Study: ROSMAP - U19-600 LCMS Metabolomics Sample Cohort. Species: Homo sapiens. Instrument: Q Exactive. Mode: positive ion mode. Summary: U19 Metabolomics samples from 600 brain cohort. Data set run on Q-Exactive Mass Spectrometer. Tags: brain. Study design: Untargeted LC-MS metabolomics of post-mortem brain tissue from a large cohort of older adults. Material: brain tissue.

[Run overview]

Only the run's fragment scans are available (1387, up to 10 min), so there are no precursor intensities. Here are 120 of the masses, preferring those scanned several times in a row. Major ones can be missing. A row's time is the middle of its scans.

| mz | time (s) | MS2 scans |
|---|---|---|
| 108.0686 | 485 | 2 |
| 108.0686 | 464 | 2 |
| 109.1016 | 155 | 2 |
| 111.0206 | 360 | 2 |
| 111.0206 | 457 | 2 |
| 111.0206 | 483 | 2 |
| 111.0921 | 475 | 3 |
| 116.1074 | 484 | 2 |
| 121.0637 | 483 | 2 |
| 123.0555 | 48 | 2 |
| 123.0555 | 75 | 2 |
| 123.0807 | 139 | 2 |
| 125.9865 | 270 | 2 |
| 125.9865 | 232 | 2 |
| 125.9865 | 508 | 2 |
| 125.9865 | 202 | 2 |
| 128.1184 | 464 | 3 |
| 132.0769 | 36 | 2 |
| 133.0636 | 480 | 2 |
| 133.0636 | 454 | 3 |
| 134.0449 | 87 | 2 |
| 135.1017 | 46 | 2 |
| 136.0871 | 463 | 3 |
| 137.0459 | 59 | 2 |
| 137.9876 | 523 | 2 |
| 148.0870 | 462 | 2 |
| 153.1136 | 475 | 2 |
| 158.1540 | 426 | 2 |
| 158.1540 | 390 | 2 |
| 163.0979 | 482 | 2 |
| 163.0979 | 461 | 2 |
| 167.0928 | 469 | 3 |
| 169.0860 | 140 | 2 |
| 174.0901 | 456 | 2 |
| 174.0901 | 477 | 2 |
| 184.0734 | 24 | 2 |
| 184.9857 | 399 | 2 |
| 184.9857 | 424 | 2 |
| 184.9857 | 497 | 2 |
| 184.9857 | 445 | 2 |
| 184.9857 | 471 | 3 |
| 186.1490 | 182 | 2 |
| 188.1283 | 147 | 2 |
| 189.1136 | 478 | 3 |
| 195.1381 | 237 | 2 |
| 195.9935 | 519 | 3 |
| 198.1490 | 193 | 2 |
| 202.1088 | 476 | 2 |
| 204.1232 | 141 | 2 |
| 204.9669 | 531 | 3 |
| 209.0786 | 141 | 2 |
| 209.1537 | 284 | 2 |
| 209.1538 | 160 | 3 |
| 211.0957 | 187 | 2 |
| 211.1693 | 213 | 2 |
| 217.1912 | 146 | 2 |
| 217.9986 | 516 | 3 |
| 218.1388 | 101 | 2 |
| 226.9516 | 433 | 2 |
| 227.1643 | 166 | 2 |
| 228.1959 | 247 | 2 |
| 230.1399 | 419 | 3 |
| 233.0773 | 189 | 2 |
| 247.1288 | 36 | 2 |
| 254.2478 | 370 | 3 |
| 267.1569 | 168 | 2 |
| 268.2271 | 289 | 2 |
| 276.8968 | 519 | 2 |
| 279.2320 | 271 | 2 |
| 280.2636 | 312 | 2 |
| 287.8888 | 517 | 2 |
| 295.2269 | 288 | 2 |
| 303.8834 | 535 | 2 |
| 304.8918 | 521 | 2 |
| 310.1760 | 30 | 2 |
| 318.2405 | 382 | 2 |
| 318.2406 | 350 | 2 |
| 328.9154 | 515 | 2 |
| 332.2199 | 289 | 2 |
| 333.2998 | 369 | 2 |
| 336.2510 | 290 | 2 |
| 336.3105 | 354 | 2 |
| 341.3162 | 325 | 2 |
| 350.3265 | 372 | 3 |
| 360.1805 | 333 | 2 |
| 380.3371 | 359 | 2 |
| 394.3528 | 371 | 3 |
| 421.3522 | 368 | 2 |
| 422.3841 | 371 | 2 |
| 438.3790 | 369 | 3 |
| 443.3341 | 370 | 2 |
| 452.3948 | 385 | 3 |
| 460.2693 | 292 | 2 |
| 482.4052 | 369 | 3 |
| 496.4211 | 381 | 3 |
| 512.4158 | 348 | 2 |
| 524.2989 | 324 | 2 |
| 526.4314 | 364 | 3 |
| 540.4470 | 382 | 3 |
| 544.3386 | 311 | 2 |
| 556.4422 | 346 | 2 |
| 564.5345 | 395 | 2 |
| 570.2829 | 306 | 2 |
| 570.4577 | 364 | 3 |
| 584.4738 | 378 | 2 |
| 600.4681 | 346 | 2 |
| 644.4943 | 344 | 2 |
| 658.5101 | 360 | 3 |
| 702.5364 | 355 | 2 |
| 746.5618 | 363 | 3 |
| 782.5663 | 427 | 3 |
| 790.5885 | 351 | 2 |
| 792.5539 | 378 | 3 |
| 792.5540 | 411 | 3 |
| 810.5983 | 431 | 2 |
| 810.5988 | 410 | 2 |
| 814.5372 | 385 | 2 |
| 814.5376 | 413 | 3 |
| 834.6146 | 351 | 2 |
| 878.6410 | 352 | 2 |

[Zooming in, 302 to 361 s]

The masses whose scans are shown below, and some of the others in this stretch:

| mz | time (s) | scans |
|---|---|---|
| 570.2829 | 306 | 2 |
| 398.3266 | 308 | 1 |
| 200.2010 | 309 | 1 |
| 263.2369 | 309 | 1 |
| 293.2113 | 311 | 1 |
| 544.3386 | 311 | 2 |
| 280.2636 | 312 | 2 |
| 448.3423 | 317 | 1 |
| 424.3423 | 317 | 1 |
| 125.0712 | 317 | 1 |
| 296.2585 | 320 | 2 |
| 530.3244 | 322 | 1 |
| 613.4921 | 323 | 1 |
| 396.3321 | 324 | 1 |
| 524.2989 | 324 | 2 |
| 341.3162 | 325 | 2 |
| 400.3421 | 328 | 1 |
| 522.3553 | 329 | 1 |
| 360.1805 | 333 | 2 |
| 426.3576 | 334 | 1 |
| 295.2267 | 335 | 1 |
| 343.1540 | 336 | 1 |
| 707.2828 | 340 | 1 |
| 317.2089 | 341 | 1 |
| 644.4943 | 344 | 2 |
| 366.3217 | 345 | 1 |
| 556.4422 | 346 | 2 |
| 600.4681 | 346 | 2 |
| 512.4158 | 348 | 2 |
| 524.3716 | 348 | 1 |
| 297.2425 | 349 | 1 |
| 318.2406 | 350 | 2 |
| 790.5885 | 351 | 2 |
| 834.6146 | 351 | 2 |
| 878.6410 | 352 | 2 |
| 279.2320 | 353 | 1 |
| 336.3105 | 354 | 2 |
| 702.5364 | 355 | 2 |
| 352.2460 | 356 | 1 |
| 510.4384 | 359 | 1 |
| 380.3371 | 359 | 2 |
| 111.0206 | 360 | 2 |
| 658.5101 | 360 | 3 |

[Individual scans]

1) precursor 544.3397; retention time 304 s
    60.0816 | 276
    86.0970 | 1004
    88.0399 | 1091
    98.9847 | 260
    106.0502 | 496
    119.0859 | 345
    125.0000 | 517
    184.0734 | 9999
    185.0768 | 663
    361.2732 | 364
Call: Level 3: LPC 20:4 | C28H50NO7P | [M+H]+.
Peaks: 86.0970: C5H12N+; 88.0399: C3H6NO2+; 106.0502: C3H8NO3+; 125.0000: C2H6O4P+; 184.0734: C5H15NO4P+

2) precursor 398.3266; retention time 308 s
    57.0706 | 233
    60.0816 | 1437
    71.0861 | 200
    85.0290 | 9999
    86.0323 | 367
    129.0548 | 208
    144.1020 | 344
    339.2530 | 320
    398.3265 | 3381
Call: CAR 16:1, C23H43NO4, [M+H]+; acylcarnitine by its class-specific fragments.
Peaks: 60.0816: C3H10N+; 85.0290: C4H5O2+; 398.3265: precursor

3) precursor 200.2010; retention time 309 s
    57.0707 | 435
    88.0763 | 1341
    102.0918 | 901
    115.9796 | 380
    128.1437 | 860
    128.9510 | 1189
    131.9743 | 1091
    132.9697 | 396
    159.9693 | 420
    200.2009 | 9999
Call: Likely formula C12H25NO ([M+H]+, ion C12H26NO+).
Peaks: 57.0707: C4H9+; 88.0763: C4H10NO+; 102.0918: C5H12NO+ (loss of C7H14); 128.1437: C8H18N+ (loss of C4H8O); 200.2009: precursor

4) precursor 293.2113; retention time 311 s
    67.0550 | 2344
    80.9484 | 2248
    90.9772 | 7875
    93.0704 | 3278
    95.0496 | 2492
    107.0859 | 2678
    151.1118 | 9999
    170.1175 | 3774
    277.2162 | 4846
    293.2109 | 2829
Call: Ion formula C18H29O3+; adduct and structure open.
Peaks: 67.0550: C5H7+; 93.0704: C7H9+; 95.0496: C6H7O+; 107.0859: C8H11+; 151.1118: C10H15O+; 293.2109: precursor

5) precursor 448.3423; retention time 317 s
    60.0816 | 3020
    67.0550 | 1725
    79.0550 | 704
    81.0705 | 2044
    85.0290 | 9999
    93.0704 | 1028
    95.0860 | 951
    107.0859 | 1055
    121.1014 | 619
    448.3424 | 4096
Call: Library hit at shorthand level: CAR 20:4 | C27H45NO4 | [M+H]+. (acylcarnitine).
Peaks: 60.0816: C3H10N+; 67.0550: C5H7+; 79.0550: C6H7+; 81.0705: C6H9+; 85.0290: C4H5O2+; 93.0704: C7H9+; 95.0860: C7H11+; 107.0859: C8H11+; 121.1014: C9H13+; 448.3424: precursor

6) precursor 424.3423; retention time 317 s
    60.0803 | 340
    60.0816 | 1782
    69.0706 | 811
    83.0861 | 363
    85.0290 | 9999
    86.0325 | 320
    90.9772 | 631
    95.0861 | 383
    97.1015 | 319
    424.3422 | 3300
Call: Ion formula C25H46NO4+; adduct and structure open. Likely class: Fatty Acyls.
Peaks: 60.0816: C3H10N+; 69.0706: C5H9+; 85.0290: C4H5O2+; 424.3422: precursor

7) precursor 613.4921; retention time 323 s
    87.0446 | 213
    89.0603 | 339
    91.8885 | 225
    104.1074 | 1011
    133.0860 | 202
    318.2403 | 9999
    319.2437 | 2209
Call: Tentative composition C36H66N2NaO4+.
Peaks: 104.1074: C5H14NO+; 318.2403: C18H33NNaO2+

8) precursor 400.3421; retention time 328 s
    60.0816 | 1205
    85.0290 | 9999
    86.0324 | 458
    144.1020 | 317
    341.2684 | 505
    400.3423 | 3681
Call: Ion formula C23H46NO4+; adduct and structure open. Likely class: Fatty Acyls.
Peaks: 60.0816: C3H10N+; 85.0290: C4H5O2+; 400.3423: precursor

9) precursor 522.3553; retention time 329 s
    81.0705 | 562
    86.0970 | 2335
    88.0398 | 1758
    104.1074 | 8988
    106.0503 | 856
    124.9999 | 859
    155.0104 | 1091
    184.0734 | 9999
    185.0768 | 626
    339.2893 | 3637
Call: Fragments are those of a lysophosphatidylcholine. Mass fits LPC 18:1, C26H52NO7P, as [M+H]+. The chain is known only by its carbons and double bonds.
Peaks: 81.0705: C6H9+; 86.0970: C5H12N+; 88.0398: C3H6NO2+; 104.1074: C5H14NO+; 106.0503: C3H8NO3+; 124.9999: C2H6O4P+; 155.0104: C3H8O5P+; 184.0734: C5H15NO4P+

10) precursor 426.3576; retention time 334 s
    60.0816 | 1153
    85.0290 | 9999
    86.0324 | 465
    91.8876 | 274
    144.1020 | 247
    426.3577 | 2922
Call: Ion formula C25H48NO4+; adduct and structure open. Likely class: Fatty Acyls.
Peaks: 60.0816: C3H10N+; 85.0290: C4H5O2+; 426.3577: precursor

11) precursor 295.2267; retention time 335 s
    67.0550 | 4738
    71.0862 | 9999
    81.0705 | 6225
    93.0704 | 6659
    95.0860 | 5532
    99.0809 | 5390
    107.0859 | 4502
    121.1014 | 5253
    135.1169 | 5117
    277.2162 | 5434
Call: Ion formula C18H31O3+; adduct and structure open.
Peaks: 67.0550: C5H7+; 71.0862: C5H11+; 81.0705: C6H9+; 93.0704: C7H9+; 95.0860: C7H11+; 99.0809: C6H11O+; 107.0859: C8H11+; 121.1014: C9H13+; 135.1169: C10H15+; 277.2162: C18H29O2+ (loss of H2O)

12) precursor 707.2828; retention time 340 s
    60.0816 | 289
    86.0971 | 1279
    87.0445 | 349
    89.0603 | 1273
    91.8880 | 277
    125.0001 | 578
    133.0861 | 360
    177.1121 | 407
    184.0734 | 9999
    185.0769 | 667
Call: Fragments with one fitting formula: 89.0603 C4H9O2+, 86.0971 C5H12N+. Formula: undetermined. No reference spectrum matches.

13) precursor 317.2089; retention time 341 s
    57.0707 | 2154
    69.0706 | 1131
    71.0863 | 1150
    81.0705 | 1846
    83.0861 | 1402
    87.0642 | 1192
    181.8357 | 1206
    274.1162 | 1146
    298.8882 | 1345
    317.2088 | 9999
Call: Ion formula C18H30NaO3+; adduct and structure open. This ion alone may not settle the call.

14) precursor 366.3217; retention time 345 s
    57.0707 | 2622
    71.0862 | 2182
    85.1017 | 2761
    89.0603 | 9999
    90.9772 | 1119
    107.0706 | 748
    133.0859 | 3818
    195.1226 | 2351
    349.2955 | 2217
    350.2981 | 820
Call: Likely formula C19H40O5 ([M+NH4]+, ion C19H44NO5+). Likely class: Organooxygen compounds.
Peaks: 57.0707: C4H9+; 71.0862: C5H11+; 85.1017: C6H13+; 107.0706: C4H11O3+; 195.1226: C8H19O5+; 349.2955: C19H41O5+ (loss of NH3)
Ranked candidates for C19H40O5 [M+NH4]+: 2-[2-[2-(2-undecoxyethoxy)ethoxy]ethoxy]ethanol, CCCCCCCCCCCOCCOCCOCCOCCO (0.50); 2-[2-[2-[2-(9-methyldecoxy)ethoxy]ethoxy]ethoxy]ethanol, CC(C)CCCCCCCCOCCOCCOCCOCCO (0.04); not listed (0.46)

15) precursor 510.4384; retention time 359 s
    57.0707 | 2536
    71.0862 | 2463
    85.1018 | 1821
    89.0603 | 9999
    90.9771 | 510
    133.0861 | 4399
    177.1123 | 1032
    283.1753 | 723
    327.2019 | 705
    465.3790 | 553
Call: [M+NH4]+ of C27H56O7; a weak lead is CCCCCCCCCCCCCCCOCCOCCOCCOCCOCCOCCO or something close to it. Likely class: Organooxygen compounds.
Peaks: 57.0707: C4H9+; 71.0862: C5H11+; 85.1018: C6H13+; 283.1753: C12H27O7+; 465.3790: C25H53O7+ (loss of C2H7N)

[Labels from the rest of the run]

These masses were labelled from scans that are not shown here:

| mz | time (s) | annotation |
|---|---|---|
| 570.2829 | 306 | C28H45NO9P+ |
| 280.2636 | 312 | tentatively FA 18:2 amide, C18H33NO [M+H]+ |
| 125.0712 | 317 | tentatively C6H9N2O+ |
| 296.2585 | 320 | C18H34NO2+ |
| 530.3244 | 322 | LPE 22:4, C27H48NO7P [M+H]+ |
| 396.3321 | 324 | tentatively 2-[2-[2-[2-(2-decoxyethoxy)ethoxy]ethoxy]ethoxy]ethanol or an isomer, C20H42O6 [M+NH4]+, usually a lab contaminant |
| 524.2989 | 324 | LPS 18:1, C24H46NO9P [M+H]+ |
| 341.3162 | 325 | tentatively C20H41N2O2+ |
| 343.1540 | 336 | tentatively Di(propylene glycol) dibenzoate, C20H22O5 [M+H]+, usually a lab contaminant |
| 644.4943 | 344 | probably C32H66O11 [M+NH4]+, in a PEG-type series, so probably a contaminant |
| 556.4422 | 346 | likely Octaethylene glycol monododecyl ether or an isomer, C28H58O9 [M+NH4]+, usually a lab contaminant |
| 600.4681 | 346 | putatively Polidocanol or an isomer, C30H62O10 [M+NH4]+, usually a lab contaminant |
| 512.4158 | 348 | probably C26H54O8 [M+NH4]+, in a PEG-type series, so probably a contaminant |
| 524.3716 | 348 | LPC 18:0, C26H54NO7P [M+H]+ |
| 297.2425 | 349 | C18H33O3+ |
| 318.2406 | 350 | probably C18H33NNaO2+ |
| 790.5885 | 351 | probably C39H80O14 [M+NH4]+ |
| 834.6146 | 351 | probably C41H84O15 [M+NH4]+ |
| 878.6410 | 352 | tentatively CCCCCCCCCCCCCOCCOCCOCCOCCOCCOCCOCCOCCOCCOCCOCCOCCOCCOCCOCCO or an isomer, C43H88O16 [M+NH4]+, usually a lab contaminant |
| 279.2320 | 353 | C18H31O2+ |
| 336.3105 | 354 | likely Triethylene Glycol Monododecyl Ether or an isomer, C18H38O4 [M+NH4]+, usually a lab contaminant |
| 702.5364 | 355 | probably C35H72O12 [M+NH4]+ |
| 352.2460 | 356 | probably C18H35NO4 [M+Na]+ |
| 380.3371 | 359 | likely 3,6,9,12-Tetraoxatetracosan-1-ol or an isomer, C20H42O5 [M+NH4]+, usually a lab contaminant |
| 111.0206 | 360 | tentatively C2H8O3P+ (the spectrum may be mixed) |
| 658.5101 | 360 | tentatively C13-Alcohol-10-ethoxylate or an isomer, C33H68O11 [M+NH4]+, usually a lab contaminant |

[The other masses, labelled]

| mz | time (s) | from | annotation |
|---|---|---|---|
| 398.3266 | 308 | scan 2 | CAR 16:1, C23H43NO4 [M+H]+ |
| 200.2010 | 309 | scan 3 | probably C12H25NO [M+H]+ |
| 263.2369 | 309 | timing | probably [M+H-NH3]+ of the molecule that gives 280.2636 (tentatively FA 18:2 amide) |
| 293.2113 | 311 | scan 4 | C18H29O3+ |
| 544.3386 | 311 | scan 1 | LPC 20:4, C28H50NO7P [M+H]+ |
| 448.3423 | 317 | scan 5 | putatively CAR 20:4, C27H45NO4 [M+H]+ |
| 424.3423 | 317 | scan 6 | C25H46NO4+ |
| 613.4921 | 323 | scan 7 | tentatively C36H66N2NaO4+ |
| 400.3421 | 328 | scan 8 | C23H46NO4+ |
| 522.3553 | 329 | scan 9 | LPC 18:1, C26H52NO7P [M+H]+ |
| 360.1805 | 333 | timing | probably [M+NH4]+ of the molecule that gives 343.1540 (tentatively Di(propylene glycol) dibenzoate), usually a lab contaminant |
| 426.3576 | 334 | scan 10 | C25H48NO4+ |
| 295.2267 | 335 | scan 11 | C18H31O3+ |
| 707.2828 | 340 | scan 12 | unlabelled |
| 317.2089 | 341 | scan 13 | probably C18H30NaO3+ |
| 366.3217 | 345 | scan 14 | probably C19H40O5 [M+NH4]+ |
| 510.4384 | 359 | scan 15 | tentatively CCCCCCCCCCCCCCCOCCOCCOCCOCCOCCOCCO or an isomer, C27H56O7 [M+NH4]+, usually a lab contaminant |

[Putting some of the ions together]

- At 312 s, 2 masses probably come from one molecule, tentatively FA 18:2 amide (C18H33NO): 280.2636 [M+H]+ and 263.2369 [M+H-NH3]+.
- At 336 s, 2 masses probably come from one molecule, tentatively Di(propylene glycol) dibenzoate (C20H22O5), usually a lab contaminant: 343.1540 [M+H]+ and 360.1805 [M+NH4]+.